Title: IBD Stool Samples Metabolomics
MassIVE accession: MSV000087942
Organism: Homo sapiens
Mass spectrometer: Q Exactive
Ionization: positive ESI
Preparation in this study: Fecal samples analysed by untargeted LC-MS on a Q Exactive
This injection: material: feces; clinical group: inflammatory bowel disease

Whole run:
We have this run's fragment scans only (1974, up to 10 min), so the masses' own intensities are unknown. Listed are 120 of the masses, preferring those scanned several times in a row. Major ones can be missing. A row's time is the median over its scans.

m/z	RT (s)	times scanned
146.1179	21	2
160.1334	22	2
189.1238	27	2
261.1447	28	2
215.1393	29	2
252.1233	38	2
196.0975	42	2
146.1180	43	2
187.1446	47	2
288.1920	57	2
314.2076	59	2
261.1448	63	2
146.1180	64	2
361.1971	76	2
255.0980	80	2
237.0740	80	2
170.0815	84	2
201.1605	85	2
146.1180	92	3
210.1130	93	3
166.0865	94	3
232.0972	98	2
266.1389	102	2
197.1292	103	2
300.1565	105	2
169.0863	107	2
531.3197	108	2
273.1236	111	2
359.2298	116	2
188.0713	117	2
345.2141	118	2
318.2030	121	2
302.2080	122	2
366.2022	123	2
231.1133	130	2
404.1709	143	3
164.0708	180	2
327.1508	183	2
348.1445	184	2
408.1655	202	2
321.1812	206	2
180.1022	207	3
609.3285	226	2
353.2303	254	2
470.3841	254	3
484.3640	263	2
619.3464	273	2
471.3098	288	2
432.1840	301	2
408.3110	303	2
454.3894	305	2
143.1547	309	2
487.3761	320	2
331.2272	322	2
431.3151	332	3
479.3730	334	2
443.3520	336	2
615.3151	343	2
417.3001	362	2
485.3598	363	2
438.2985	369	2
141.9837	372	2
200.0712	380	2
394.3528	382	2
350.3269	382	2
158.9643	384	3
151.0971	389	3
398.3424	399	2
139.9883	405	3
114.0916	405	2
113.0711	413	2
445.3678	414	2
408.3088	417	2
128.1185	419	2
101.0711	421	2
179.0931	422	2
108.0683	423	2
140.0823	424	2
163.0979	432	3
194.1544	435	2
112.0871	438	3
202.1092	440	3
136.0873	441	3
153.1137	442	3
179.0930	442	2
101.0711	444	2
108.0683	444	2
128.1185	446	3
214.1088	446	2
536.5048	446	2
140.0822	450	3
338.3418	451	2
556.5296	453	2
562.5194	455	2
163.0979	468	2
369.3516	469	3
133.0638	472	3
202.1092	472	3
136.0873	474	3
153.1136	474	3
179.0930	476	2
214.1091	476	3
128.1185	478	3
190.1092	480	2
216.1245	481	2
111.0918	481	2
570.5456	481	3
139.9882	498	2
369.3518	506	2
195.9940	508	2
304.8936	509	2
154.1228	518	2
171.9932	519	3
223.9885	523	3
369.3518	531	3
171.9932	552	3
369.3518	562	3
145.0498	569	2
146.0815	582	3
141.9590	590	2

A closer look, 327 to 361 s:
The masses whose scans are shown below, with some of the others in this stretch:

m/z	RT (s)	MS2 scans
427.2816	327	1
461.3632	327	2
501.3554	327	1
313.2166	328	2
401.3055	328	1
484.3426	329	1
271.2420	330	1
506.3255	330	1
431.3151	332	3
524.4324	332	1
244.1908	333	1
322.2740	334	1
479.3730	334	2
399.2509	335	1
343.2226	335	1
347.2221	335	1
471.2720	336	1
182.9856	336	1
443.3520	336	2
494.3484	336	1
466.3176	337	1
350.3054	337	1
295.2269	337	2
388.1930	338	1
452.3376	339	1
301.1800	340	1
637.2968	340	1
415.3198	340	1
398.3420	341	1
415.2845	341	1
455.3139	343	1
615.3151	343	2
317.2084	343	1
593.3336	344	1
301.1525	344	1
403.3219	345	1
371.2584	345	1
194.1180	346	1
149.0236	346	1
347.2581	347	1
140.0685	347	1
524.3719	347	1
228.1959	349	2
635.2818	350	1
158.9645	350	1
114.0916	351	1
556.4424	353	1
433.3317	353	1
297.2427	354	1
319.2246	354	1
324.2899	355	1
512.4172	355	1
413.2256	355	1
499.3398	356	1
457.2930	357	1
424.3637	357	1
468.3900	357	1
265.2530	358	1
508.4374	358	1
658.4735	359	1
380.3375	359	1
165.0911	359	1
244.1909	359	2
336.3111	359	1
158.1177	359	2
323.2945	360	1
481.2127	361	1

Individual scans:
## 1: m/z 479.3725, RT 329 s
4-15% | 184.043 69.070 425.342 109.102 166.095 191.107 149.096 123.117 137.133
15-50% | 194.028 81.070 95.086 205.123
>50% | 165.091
[M+H]+ of C29H50O5; a weak lead is Cc1c(C)c2c(c(C)c1O)CCC(C)(CCCC(C)CCCC(C)(O)CCC(O)C(C)(C)O)O2 or something close to it. (p = 0.51).
Structure candidates for C29H50O5 [M+H]+, most likely first: Cc1c(C)c2c(c(C)c1O)CCC(C)(CCCC(C)CCCC(C)(O)CCC(O)C(C)(C)O)O2: 0.11 | CCC(O)C(O)CCC(C)(O)CCCC(C)CCCC1(C)CCc2c(C)c(O)c(C)c(C)c2O1: 0.06 | Cc1c(C)c2c(c(C)c1O)CCC(C)(CCCC(CO)CCCC(CO)CCCC(C)CO)O2: 0.04 | other: 0.79
Peak formulas, by exact mass: 69.070 = C5H9+ | 81.070 = C6H9+ | 95.086 = C7H11+ | 109.102 = C8H13+ | 123.117 = C9H15+ | 137.133 = C10H17+ | 149.096 = C10H13O+ | 165.091 = C10H13O2+ | 191.107 = C12H15O2+ | 205.123 = C13H17O2+ | 425.342 = C29H45O2+ (loss of 3 H2O)

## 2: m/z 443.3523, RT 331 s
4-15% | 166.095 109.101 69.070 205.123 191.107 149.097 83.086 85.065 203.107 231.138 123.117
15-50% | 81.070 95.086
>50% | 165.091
Elutes with scan 1, and the two masses fit one molecule, C29H50O5, as [M+H]+ there and [M+H-2H2O]+ here. That would make the ion C29H47O3+.
Peak formulas, by exact mass: 69.070 = C5H9+ | 81.070 = C6H9+ | 83.086 = C6H11+ | 85.065 = C5H9O+ | 95.086 = C7H11+ | 109.101 = C8H13+ | 123.117 = C9H15+ | 149.097 = C10H13O+ | 165.091 = C10H13O2+ | 191.107 = C12H15O2+ | 203.107 = C13H15O2+ | 205.123 = C13H17O2+ | 231.138 = C15H19O2+

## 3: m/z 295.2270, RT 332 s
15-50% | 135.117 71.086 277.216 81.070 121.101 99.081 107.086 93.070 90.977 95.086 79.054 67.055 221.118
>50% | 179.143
[M+H]+ of FA 18:3;O, C18H30O3; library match, given at the level the spectrum supports. (fatty acid).
Peak formulas, by exact mass: 67.055 = C5H7+ | 71.086 = C5H11+ | 79.054 = C6H7+ | 81.070 = C6H9+ | 93.070 = C7H9+ | 95.086 = C7H11+ | 99.081 = C6H11O+ (loss of C12H20O2) | 107.086 = C8H11+ (loss of C10H20O3) | 121.101 = C9H13+ (loss of C9H18O3) | 135.117 = C10H15+ (loss of C8H16O3) | 179.143 = C12H19O+ (loss of C6H12O2) | 277.216 = C18H29O2+ (loss of H2O)

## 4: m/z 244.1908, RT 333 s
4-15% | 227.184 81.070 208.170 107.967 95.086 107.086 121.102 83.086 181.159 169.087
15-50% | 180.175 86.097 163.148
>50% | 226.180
C13H26NO3+; most likely C13H25NO3 as [M+H]+. No structure assigned. (p = 0.94). Class: Fatty Acyls.
Structure candidates for C13H25NO3 [M+H]+, most likely first: 13-amino-13-oxotridecanoic acid, NC(=O)CCCCCCCCCCCC(=O)O (in silico): 0.21 | other: 0.79
Peak formulas, by exact mass: 81.070 = C6H9+ (loss of C7H17NO3) | 83.086 = C6H11+ (loss of C7H15NO3) | 86.097 = C5H12N+ (loss of C8H14O3) | 95.086 = C7H11+ (loss of C6H15NO3) | 107.086 = C8H11+ | 121.102 = C9H13+ | 163.148 = C12H19+ | 180.175 = C12H22N+ (loss of CH2O2 + H2O) | 181.159 = C12H21O+ (loss of CH5NO2) | 208.170 = C13H22NO+ (loss of 2 H2O) | 226.180 = C13H24NO2+ (loss of H2O)

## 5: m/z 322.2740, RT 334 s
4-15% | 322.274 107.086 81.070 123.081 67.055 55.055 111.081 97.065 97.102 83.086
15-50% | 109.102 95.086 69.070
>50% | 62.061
Lipid: NAE 18:3 (C20H35NO2, [M+H]+). The chain is known only by its carbons and double bonds.
Peak formulas, by exact mass: 55.055 = C4H7+ | 62.061 = C2H8NO+ | 67.055 = C5H7+ | 69.070 = C5H9+ | 81.070 = C6H9+ | 83.086 = C6H11+ | 95.086 = C7H11+ | 97.065 = C6H9O+ | 97.102 = C7H13+ | 107.086 = C8H11+ | 109.102 = C8H13+ | 111.081 = C7H11O+ | 123.081 = C8H11O+ (loss of C12H25NO) | 322.274 = C20H36NO2+ (precursor)

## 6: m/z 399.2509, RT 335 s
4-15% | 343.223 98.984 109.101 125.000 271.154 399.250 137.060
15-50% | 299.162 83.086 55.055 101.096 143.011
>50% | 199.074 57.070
Best structure, with high confidence: Tri(butoxyethyl)phosphate, CCCCOCCOP(=O)(OCCOCCCC)OCCOCCCC (C18H39O7P, [M+H]+). (p = 0.94). Class: Organic phosphoric acids and derivatives.
Structure candidates for C18H39O7P [M+H]+, most likely first: Tri(butoxyethyl)phosphate, CCCCOCCOP(=O)(OCCOCCCC)OCCOCCCC: 0.94 | other: 0.06
Peak formulas, by exact mass: 55.055 = C4H7+ | 57.070 = C4H9+ | 83.086 = C6H11+ | 98.984 = H4O4P+ | 101.096 = C6H13O+ | 109.101 = C8H13+ | 125.000 = C2H6O4P+ | 137.060 = C8H9O2+ | 143.011 = C2H8O5P+ | 199.074 = C6H16O5P+ | 299.162 = C12H28O6P+ (loss of C6H12O) | 399.250 = C18H40O7P+ (precursor)

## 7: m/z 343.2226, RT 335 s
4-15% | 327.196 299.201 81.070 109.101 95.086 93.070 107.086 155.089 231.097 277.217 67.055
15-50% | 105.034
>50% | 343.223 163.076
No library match. Candidate ion formulas, none certain: C17H31N2O5+ 0.31. Fragments with one fitting formula: 109.101 C8H13+, 107.086 C8H11+, 95.086 C7H11+, 93.070 C7H9+, 81.070 C6H9+, 67.055 C5H7+.

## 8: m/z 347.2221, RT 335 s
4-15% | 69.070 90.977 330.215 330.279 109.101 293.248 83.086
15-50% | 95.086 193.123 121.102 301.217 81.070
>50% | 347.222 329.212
C21H31O4+; most likely C21H30O4 as [M+H]+. No structure assigned. (p = 0.84).
Peak formulas, by exact mass: 69.070 = C5H9+ | 81.070 = C6H9+ | 83.086 = C6H11+ | 95.086 = C7H11+ | 109.101 = C8H13+ | 121.102 = C9H13+ | 193.123 = C12H17O2+ (loss of C9H14O2) | 301.217 = C20H29O2+ (loss of CH2O2) | 329.212 = C21H29O3+ (loss of H2O) | 347.222 = C21H31O4+ (precursor)

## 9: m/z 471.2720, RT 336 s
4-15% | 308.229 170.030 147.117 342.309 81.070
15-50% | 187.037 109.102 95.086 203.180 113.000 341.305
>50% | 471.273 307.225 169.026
Tentative composition C26H40NaO6+. (p = 0.81).
Peak formulas, by exact mass: 81.070 = C6H9+ | 95.086 = C7H11+ | 109.102 = C8H13+ | 147.117 = C11H15+ | 169.026 = C9H6NaO2+ | 187.037 = C9H8NaO3+ | 203.180 = C15H23+ | 307.225 = C17H32NaO3+ (loss of C9H8O3) | 471.273 = C26H40NaO6+ (precursor)

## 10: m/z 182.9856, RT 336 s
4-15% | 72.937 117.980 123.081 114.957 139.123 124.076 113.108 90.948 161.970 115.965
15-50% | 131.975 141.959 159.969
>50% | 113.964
Reads as inorganic or metal-containing ion. (p = 0.80)

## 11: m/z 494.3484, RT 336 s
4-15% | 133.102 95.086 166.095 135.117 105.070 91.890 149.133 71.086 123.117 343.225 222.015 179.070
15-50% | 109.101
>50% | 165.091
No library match. No formula scored well. Fragments with one fitting formula: 149.133 C11H17+, 135.117 C10H15+, 133.102 C10H13+, 123.117 C9H15+, 109.101 C8H13+, 105.070 C8H9+, 95.086 C7H11+, 71.086 C5H11+.

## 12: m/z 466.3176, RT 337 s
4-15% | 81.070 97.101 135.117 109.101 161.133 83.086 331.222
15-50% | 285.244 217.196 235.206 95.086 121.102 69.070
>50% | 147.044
Tentative composition C26H44NO6+. This ion alone may not settle the call. (p = 0.78).
Peak formulas, by exact mass: 69.070 = C5H9+ | 81.070 = C6H9+ | 83.086 = C6H11+ | 95.086 = C7H11+ | 97.101 = C7H13+ | 109.101 = C8H13+ | 121.102 = C9H13+ | 135.117 = C10H15+ | 147.044 = C9H7O2+ | 161.133 = C12H17+ | 217.196 = C16H25+ | 235.206 = C16H27O+ | 285.244 = C17H33O3+ (loss of C9H11NO3)

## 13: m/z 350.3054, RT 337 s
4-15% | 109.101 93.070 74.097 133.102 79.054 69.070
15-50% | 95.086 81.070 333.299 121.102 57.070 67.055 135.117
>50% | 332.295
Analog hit: FA 16:1 | [M+H-H2O]+ | delta +113.0841 | +C6H11NO. (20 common, 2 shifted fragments) Ion formula C22H40NO2+. The formula is firmer than the structure.
Peak formulas, by exact mass: 57.070 = C4H9+ | 67.055 = C5H7+ | 69.070 = C5H9+ | 79.054 = C6H7+ | 81.070 = C6H9+ | 93.070 = C7H9+ | 95.086 = C7H11+ | 109.101 = C8H13+ | 121.102 = C9H13+ | 133.102 = C10H13+ | 135.117 = C10H15+ | 332.295 = C22H38NO+ (loss of H2O)

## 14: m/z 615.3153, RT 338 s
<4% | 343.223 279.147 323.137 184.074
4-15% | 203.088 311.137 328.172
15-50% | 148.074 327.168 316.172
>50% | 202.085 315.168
C33H44N4NaO6+; most likely C33H44N4O6 as [M+Na]+. No structure assigned. (p = 0.97). Class: Tetrapyrroles and derivatives.
Structure candidates for C33H44N4O6 [M+Na]+, most likely first: C=CC1=C(C)C(Cc2[nH]c(CC3=C(CCC(=O)O)C(C)C(=CC4NC(=O)C(C)C4CC)N3)c(CCC(=O)O)c2C)NC1=O: 0.14 | other: 0.86
Peak formulas, by exact mass: 148.074 = C7H11NNaO+ | 202.085 = C10H13NNaO2+ | 311.137 = C16H20N2NaO3+ | 315.168 = C16H24N2NaO3+

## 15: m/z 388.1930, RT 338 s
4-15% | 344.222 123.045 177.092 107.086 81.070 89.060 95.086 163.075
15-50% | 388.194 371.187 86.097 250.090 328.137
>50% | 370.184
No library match. Candidate ion formulas, none certain: C22H30NO3S+ 0.43. Fragments with one fitting formula: 123.045 C7H7O2+, 107.086 C8H11+, 95.086 C7H11+, 89.060 C4H9O2+, 86.097 C5H12N+, 81.070 C6H9+. Possible markers: 86.097 (leucine or isoleucine immonium).

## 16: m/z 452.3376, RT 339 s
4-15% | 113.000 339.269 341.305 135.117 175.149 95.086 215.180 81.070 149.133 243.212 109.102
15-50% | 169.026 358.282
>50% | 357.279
C26H46NO5+; most likely C26H42O5 as [M+NH4]+. No structure assigned. (p = 0.90). Class: Steroids and steroid derivatives.
Structure candidates for C26H42O5 [M+NH4]+, most likely first: CC(=O)OC1CC2CC(O)CCC2(C)C2CCC3(C)C(C(C)CCC(=O)O)CCC3C12: 0.11 | CC(=O)OC1CCC2(C)C(CCC3C2CC(O)C2(C)C(C(C)CCC(=O)O)CCC32)C1: 0.10 | CC(=O)OC1CCC2(C)C(C1)CC(O)C1C2CCC2(C)C(C(C)CCC(=O)O)CCC12: 0.09 | CC(=O)OC1CC2C(CCC3CC(O)CCC32C)C2CCC(C(C)CCC(=O)O)C12C: 0.05 | other: 0.65
Peak formulas, by exact mass: 81.070 = C6H9+ | 95.086 = C7H11+ | 109.102 = C8H13+ | 135.117 = C10H15+ | 149.133 = C11H17+ | 175.149 = C13H19+ | 215.180 = C16H23+ | 243.212 = C18H27+ | 339.269 = C24H35O+ | 341.305 = C21H41O3+ (loss of C5H5NO2) | 357.279 = C24H37O2+

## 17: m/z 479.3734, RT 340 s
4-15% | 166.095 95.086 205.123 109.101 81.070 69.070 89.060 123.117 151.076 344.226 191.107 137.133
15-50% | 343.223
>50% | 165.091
C29H51O5+; most likely C29H50O5 as [M+H]+. No structure assigned. (p = 0.96). Class: Prenol lipids.
Structure candidates for C29H50O5 [M+H]+, most likely first: Cc1c(C)c2c(c(C)c1O)CCC(C)(CCCC(C)CCCC(C)(O)CCC(O)C(C)(C)O)O2: 0.28 | Cc1c(C)c2c(c(C)c1O)CCC(C)(CCCC(CO)CCCC(CO)CCCC(C)CO)O2: 0.08 | CCC(O)C(O)CCC(C)(O)CCCC(C)CCCC1(C)CCc2c(C)c(O)c(C)c(C)c2O1: 0.07 | other: 0.57
Peak formulas, by exact mass: 69.070 = C5H9+ | 81.070 = C6H9+ | 95.086 = C7H11+ | 109.101 = C8H13+ | 123.117 = C9H15+ | 137.133 = C10H17+ | 151.076 = C9H11O2+ | 165.091 = C10H13O2+ | 191.107 = C12H15O2+ | 205.123 = C13H17O2+

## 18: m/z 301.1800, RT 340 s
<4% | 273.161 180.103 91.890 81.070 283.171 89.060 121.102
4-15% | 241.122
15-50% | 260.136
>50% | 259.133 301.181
C19H25O3+; most likely C19H24O3 as [M+H]+. No structure assigned. (p = 0.90). Class: Prenol lipids.
Structure candidates for C19H24O3 [M+H]+, most likely first: Sageone, CC(C)c1cc2c(c(O)c1O)C1=C(CC2)C(C)(C)CCC1=O: 0.28 | CC(C)C1=C(O)C(=O)C2=C(C=C3C(C)(C)CCCC32C)C1=O: 0.05 | CC(C)C1=C(O)C2=C(C(=O)C1=O)C1CCCC(C)(C)C1C=C2: 0.04 | other: 0.63
Peak formulas, by exact mass: 241.122 = C16H17O2+ (loss of C3H8O) | 259.133 = C16H19O3+ (loss of C3H6) | 301.181 = C19H25O3+ (precursor)

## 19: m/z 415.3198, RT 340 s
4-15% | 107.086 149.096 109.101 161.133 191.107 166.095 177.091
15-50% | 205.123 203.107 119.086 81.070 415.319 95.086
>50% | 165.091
Tentative composition C27H43O3+. This scan alone may not settle the call. (p = 0.73).
Structure candidates, most likely first: Smilagenone, CC1CCC2(OC1)OC1CC3C4CCC5CC(=O)CCC5(C)C4CCC3(C)C1C2C as [M+H]+: 0.27 | Gitogenin, CC1CCC2(OC1)OC1CC3C4CCC5CC(O)C(O)CC5(C)C4CCC3(C)C1C2C as [M+H-H2O]+: 0.03 | CC1CCC2(OC1)OC1C(=O)C3C4CCC5CCCCC5(C)C4CCC3(C)C1C2C as [M+H]+: 0.03 | other: 0.67
Peak formulas, by exact mass: 81.070 = C6H9+ | 95.086 = C7H11+ | 107.086 = C8H11+ | 109.101 = C8H13+ | 119.086 = C9H11+ | 149.096 = C10H13O+ | 161.133 = C12H17+ | 165.091 = C10H13O2+ | 177.091 = C11H13O2+ | 191.107 = C12H15O2+ | 203.107 = C13H15O2+ | 205.123 = C13H17O2+ | 415.319 = C27H43O3+ (precursor)

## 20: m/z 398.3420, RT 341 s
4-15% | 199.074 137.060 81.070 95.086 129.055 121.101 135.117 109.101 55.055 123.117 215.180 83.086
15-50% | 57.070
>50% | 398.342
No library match. No formula scored well. Fragments with one fitting formula: 137.060 C8H9O2+, 135.117 C10H15+, 129.055 C6H9O3+, 123.117 C9H15+, 121.101 C9H13+, 109.101 C8H13+, 95.086 C7H11+, 83.086 C6H11+, 81.070 C6H9+, 57.070 C4H9+, 55.055 C4H7+.

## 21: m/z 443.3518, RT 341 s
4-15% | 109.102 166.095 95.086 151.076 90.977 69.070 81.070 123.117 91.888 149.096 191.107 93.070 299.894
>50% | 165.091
This mass peaks at the same time as that of scan 1, and together they fit one molecule, C29H50O5, as [M+H]+ there and [M+H-2H2O]+ here. That would make the ion C29H47O3+.
Structure candidates, most likely first: 13'-carboxy-alpha-tocopherol, Cc1c(C)c2c(c(C)c1O)CCC(C)(CCCC(C)CCCC(C)CCCC(C)C(=O)O)O2 as [M+H-H2O]+: 0.17 | CC(C)=CCCC(C)=CCCC(C)=CCCC(C)(O)CCc1c(C)c(O)c(C)c(C)c1O as [M+H]+: 0.06 | CC(C=O)=CCCC(C)CCCC(C)CCCC1(C)CCc2c(C)c(O)c(C)c(C)c2O1 as [M+H]+ (in silico): 0.04 | other: 0.73
Peak formulas, by exact mass: 69.070 = C5H9+ | 81.070 = C6H9+ | 93.070 = C7H9+ | 95.086 = C7H11+ | 109.102 = C8H13+ | 123.117 = C9H15+ | 149.096 = C10H13O+ | 151.076 = C9H11O2+ | 165.091 = C10H13O2+ | 191.107 = C12H15O2+

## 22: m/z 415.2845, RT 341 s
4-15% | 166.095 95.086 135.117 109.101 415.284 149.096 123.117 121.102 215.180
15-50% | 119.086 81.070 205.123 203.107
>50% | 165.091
C26H39O4+; most likely C26H38O4 as [M+H]+. No structure assigned. (p = 0.80).
Structure candidates for C26H38O4 [M+H]+, most likely first: 11'-Carboxy-alpha-tocotrienol, CC(=CCCC1(C)CCc2c(C)c(O)c(C)c(C)c2O1)CCC=C(C)CCC(=O)O: 0.48 | other: 0.52
Peak formulas, by exact mass: 81.070 = C6H9+ | 95.086 = C7H11+ | 109.101 = C8H13+ | 119.086 = C9H11+ | 121.102 = C9H13+ | 123.117 = C9H15+ | 135.117 = C10H15+ | 149.096 = C10H13O+ | 165.091 = C10H13O2+ | 203.107 = C13H15O2+ | 205.123 = C13H17O2+ | 215.180 = C16H23+ | 415.284 = C26H39O4+ (precursor)

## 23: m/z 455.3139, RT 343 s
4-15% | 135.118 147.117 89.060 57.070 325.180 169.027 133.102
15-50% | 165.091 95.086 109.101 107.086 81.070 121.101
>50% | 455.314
Tentative composition C27H44NaO4+. (p = 0.86).
Structure candidates for C27H44O4 [M+Na]+, most likely first: Calcitetrol, C=C1C(=CC=C2CCCC3(C)C2CCC3C(C)CCC(O)C(C)(C)O)CC(O)CC1O: 0.08 | 1alpha,23S,25-trihydroxycholecalciferol, C=C1C(=CC=C2CCCC3(C)C2CCC3C(C)CC(O)CC(C)(C)O)CC(O)CC1O: 0.06 | other: 0.86
Peak formulas, by exact mass: 57.070 = C4H9+ | 81.070 = C6H9+ | 95.086 = C7H11+ | 107.086 = C8H11+ | 109.101 = C8H13+ | 121.101 = C9H13+ | 133.102 = C10H13+ | 135.118 = C10H15+ | 147.117 = C11H15+ | 165.091 = C10H13O2+ | 169.027 = C9H6NaO2+ | 455.314 = C27H44NaO4+ (precursor)

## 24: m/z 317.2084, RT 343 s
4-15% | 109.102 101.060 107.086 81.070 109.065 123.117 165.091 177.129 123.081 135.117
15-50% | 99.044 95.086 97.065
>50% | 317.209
C18H30NaO3+; most likely C18H30O3 as [M+Na]+. No structure assigned. This scan alone may not settle the call. (p = 0.73).
Peak formulas, by exact mass: 81.070 = C6H9+ | 95.086 = C7H11+ | 97.065 = C6H9O+ | 99.044 = C5H7O2+ | 101.060 = C5H9O2+ | 107.086 = C8H11+ | 109.065 = C7H9O+ | 109.102 = C8H13+ | 123.081 = C8H11O+ (loss of C10H19NaO2) | 123.117 = C9H15+ (loss of C9H15NaO3) | 135.117 = C10H15+ (loss of C8H15NaO3) | 165.091 = C10H13O2+ (loss of C8H17NaO) | 177.129 = C12H17O+ (loss of C6H13NaO2) | 317.209 = C18H30NaO3+ (precursor)

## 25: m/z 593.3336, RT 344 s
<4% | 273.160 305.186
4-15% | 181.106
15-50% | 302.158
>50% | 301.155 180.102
Appears at about the same time as scan 14, and the two masses fit one molecule, C33H44N4O6, as [M+Na]+ there and [M+H]+ here. That would make the ion C33H45N4O6+.
Peak formulas, by exact mass: 180.102 = C10H14NO2+ | 301.155 = C17H21N2O3+

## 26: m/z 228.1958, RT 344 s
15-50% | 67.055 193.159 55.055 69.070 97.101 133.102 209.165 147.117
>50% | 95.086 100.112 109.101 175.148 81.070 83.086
Composition C13H26NO2+; not identified further. (p = 1.00).
Peak formulas, by exact mass: 55.055 = C4H7+ (loss of C9H19NO2) | 67.055 = C5H7+ (loss of C8H19NO2) | 69.070 = C5H9+ (loss of C8H17NO2) | 81.070 = C6H9+ (loss of C7H17NO2) | 83.086 = C6H11+ (loss of C7H15NO2) | 95.086 = C7H11+ (loss of C6H15NO2) | 97.101 = C7H13+ (loss of C6H13NO2) | 100.112 = C6H14N+ (loss of C7H12O2) | 109.101 = C8H13+ (loss of C5H13NO2) | 133.102 = C10H13+ | 147.117 = C11H15+ | 175.148 = C13H19+ (loss of 2 H2O + NH3) | 193.159 = C13H21O+ (loss of H2O + NH3)

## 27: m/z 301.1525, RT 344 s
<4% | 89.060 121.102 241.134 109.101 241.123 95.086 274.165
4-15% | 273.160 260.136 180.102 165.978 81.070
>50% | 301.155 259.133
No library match. No formula scored well. Fragments with one fitting formula: 121.102 C9H13+, 109.101 C8H13+, 89.060 C4H9O2+, 81.070 C6H9+.

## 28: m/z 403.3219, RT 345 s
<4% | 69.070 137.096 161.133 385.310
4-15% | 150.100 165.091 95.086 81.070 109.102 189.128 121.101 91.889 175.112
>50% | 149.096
Composition C26H43O3+; not identified further. (p = 1.00).
Peak formulas, by exact mass: 81.070 = C6H9+ | 95.086 = C7H11+ | 109.102 = C8H13+ | 121.101 = C9H13+ | 149.096 = C10H13O+ | 165.091 = C10H13O2+ | 175.112 = C12H15O+ | 189.128 = C13H17O+

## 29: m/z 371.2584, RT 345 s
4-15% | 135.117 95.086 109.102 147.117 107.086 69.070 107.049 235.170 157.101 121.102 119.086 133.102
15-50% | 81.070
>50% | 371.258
Composition C24H35O3+; not identified further. (p = 1.00).
Peak formulas, by exact mass: 69.070 = C5H9+ | 81.070 = C6H9+ | 95.086 = C7H11+ | 107.049 = C7H7O+ | 107.086 = C8H11+ | 109.102 = C8H13+ | 119.086 = C9H11+ | 121.102 = C9H13+ | 133.102 = C10H13+ | 135.117 = C10H15+ | 147.117 = C11H15+ | 157.101 = C12H13+ | 235.170 = C15H23O2+ (loss of C9H12O) | 371.258 = C24H35O3+ (precursor)

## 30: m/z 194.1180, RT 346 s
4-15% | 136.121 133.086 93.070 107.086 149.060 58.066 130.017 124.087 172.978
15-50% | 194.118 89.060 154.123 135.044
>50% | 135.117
Tentative composition C11H16NO2+. (p = 0.64).
Structure candidates for C11H16NO2 [M]+, most likely first: (3-carboxyphenyl)methyl-trimethylazanium, C[N+](C)(C)Cc1cccc(C(=O)O)c1: 0.37 | (4-carboxyphenyl)methyl-trimethylazanium, C[N+](C)(C)Cc1ccc(C(=O)O)cc1: 0.11 | other: 0.52
Peak formulas, by exact mass: 58.066 = C3H8N+ (loss of C8H8O2) | 93.070 = C7H9+ (loss of C4H7NO2) | 107.086 = C8H11+ (loss of C3H5NO2) | 135.044 = C8H7O2+ (loss of C3H9N) | 135.117 = C10H15+ (loss of CHNO2) | 149.060 = C9H9O2+ (loss of C2H7N) | 194.118 = C11H16NO2+ (precursor)

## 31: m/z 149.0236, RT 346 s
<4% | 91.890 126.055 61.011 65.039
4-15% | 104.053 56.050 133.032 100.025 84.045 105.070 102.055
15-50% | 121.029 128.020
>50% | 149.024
Composition C8H5O3+; not identified further. This scan alone may not settle the call.

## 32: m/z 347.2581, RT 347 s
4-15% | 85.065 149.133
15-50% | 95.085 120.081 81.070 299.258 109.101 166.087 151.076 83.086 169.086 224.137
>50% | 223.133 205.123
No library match. Candidate ion formulas, none certain: C22H35O3+ 0.69. Assuming C22H35O3+: assigned ions: 223.133 C13H19O3+, 205.123 C13H17O2+, 169.086 C9H13O3+, 151.076 C9H11O2+, 149.133 C11H17+, 109.101 C8H13+, 95.085 C7H11+, 85.065 C5H9O+, 83.086 C6H11+, 81.070 C6H9+.

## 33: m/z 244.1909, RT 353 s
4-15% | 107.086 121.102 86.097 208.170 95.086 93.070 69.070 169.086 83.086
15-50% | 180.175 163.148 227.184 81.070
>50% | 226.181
C13H26NO3+; most likely C13H25NO3 as [M+H]+. No structure assigned. (p = 0.95). Class: Fatty Acyls.
Structure candidates for C13H25NO3 [M+H]+, most likely first: 13-amino-13-oxotridecanoic acid, NC(=O)CCCCCCCCCCCC(=O)O (in silico): 0.21 | other: 0.79
Peak formulas, by exact mass: 69.070 = C5H9+ (loss of C8H17NO3) | 81.070 = C6H9+ (loss of C7H17NO3) | 83.086 = C6H11+ (loss of C7H15NO3) | 86.097 = C5H12N+ (loss of C8H14O3) | 93.070 = C7H9+ | 95.086 = C7H11+ (loss of C6H15NO3) | 107.086 = C8H11+ | 121.102 = C9H13+ | 163.148 = C12H19+ | 180.175 = C12H22N+ (loss of CH2O2 + H2O) | 208.170 = C13H22NO+ (loss of 2 H2O) | 226.181 = C13H24NO2+ (loss of H2O)

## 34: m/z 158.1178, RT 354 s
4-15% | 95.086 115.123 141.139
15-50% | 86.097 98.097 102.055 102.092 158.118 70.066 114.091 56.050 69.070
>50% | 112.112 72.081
C8H16NO2+; most likely C8H15NO2 as [M+H]+. No structure assigned. (p = 0.86). Class: Carboxylic acids and derivatives.
Structure candidates for C8H15NO2 [M+H]+, most likely first: 2-(ethenylamino)-4-methylpentanoic acid, C=CNC(CC(C)C)C(=O)O: 0.10 | 2-methyl-4-(2-methylpropyl)-1,3-oxazolidin-5-one, CC(C)CC1NC(C)OC1=O: 0.10 | other: 0.80
Peak formulas, by exact mass: 56.050 = C3H6N+ (loss of C5H10O2) | 69.070 = C5H9+ (loss of C3H7NO2) | 70.066 = C4H8N+ (loss of C4H8O2) | 72.081 = C4H10N+ (loss of C4H6O2) | 86.097 = C5H12N+ (loss of C3H4O2) | 95.086 = C7H11+ (loss of CH5NO2) | 98.097 = C6H12N+ (loss of C2H4O2) | 102.055 = C4H8NO2+ (loss of C4H8) | 102.092 = C5H12NO+ (loss of C3H4O) | 112.112 = C7H14N+ (loss of CH2O2) | 114.091 = C6H12NO+ (loss of C2H4O) | 158.118 = C8H16NO2+ (precursor)

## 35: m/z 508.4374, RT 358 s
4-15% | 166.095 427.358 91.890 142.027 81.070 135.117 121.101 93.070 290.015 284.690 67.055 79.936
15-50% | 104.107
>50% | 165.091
Composition C31H58NO4+; not identified further. (p = 0.96).
Peak formulas, by exact mass: 67.055 = C5H7+ | 81.070 = C6H9+ | 93.070 = C7H9+ | 121.101 = C9H13+ | 135.117 = C10H15+ | 165.091 = C10H13O2+ | 427.358 = C29H47O2+

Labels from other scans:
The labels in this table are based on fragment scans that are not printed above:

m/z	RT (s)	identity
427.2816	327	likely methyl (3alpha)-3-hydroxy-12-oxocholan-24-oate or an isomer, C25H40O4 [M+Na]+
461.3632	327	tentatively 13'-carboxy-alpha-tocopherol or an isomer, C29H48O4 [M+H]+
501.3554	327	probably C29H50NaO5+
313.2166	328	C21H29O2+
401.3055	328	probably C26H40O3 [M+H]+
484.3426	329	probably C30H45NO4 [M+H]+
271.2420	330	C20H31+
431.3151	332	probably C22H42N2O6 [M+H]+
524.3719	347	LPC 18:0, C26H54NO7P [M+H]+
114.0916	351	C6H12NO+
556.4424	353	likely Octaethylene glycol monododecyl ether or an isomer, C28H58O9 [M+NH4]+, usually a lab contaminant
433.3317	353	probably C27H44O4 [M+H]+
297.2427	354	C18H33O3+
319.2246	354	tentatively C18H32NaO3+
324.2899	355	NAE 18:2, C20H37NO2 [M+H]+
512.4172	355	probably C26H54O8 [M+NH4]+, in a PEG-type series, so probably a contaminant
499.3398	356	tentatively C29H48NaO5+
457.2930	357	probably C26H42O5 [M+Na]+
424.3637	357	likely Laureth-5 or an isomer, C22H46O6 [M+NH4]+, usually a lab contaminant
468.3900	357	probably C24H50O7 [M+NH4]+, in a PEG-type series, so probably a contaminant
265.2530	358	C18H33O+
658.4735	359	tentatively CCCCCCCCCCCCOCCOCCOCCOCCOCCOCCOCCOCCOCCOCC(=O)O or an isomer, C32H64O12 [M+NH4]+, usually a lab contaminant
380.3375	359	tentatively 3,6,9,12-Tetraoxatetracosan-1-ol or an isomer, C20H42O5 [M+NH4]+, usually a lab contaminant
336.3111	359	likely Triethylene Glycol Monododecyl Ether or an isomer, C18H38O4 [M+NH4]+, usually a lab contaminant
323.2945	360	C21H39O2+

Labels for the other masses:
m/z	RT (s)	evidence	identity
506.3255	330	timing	probably [M+Na]+ of the molecule that gives 484.3426 (C30H45NO4)
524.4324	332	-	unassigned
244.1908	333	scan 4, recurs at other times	probably C13H25NO3 [M+H]+ (perhaps background, or a peak's tail)
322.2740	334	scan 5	NAE 18:3, C20H35NO2 [M+H]+
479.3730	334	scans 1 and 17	tentatively Cc1c(C)c2c(c(C)c1O)CCC(C)(CCCC(C)CCCC(C)(O)CCC(O)C(C)(C)O)O2 or an isomer, C29H50O5 [M+H]+
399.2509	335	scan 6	Tri(butoxyethyl)phosphate, C18H39O7P [M+H]+, usually a lab contaminant
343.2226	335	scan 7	unassigned
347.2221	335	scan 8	probably C21H30O4 [M+H]+
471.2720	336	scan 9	tentatively C26H40NaO6+
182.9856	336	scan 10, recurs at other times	probably an inorganic or metal-containing ion (perhaps background, or a peak's tail)
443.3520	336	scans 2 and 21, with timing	probably [M+H-2H2O]+ of the molecule that gives 479.3730 (C29H50O5)
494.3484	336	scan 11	unassigned
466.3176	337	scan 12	tentatively C26H44NO6+
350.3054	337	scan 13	C22H40NO2+
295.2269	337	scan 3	putatively FA 18:3;O, C18H30O3 [M+H]+
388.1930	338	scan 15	unassigned
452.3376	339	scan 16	probably C26H42O5 [M+NH4]+
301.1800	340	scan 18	probably C19H24O3 [M+H]+
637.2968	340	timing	probably [M+2Na-H]+ of the molecule that gives 615.3151 (C33H44N4O6)
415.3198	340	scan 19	tentatively C27H43O3+
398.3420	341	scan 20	unassigned
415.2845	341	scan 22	probably C26H38O4 [M+H]+
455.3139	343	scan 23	tentatively C27H44NaO4+
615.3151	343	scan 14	probably C33H44N4O6 [M+Na]+
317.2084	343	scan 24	probably C18H30O3 [M+Na]+
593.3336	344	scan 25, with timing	probably [M+H]+ of the molecule that gives 615.3151 (C33H44N4O6)
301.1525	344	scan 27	unassigned
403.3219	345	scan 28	C26H43O3+
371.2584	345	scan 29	C24H35O3+
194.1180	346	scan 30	tentatively C11H16NO2+
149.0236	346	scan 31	probably C8H5O3+
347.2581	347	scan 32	unassigned
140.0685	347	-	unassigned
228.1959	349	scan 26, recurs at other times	C13H26NO2+ (perhaps background, or a peak's tail)
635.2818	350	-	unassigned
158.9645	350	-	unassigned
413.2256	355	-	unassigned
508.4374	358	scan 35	C31H58NO4+
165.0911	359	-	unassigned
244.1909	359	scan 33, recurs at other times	probably C13H25NO3 [M+H]+ (perhaps background, or a peak's tail)
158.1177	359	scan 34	probably C8H15NO2 [M+H]+
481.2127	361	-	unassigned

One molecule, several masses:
- At 329 s, 2 masses probably come from one molecule, C30H45NO4: 484.3426 [M+H]+ and 506.3255 [M+Na]+.
- At 334 s, 2 masses probably come from one molecule, tentatively Cc1c(C)c2c(c(C)c1O)CCC(C)(CCCC(C)CCCC(C)(O)CCC(O)C(C)(C)O)O2 or an isomer (C29H50O5): 479.3730 [M+H]+ and 443.3520 [M+H-2H2O]+.
- At 343 s, 3 masses probably come from one molecule, C33H44N4O6: 615.3151 [M+Na]+, 593.3336 [M+H]+ and 637.2968 [M+2Na-H]+.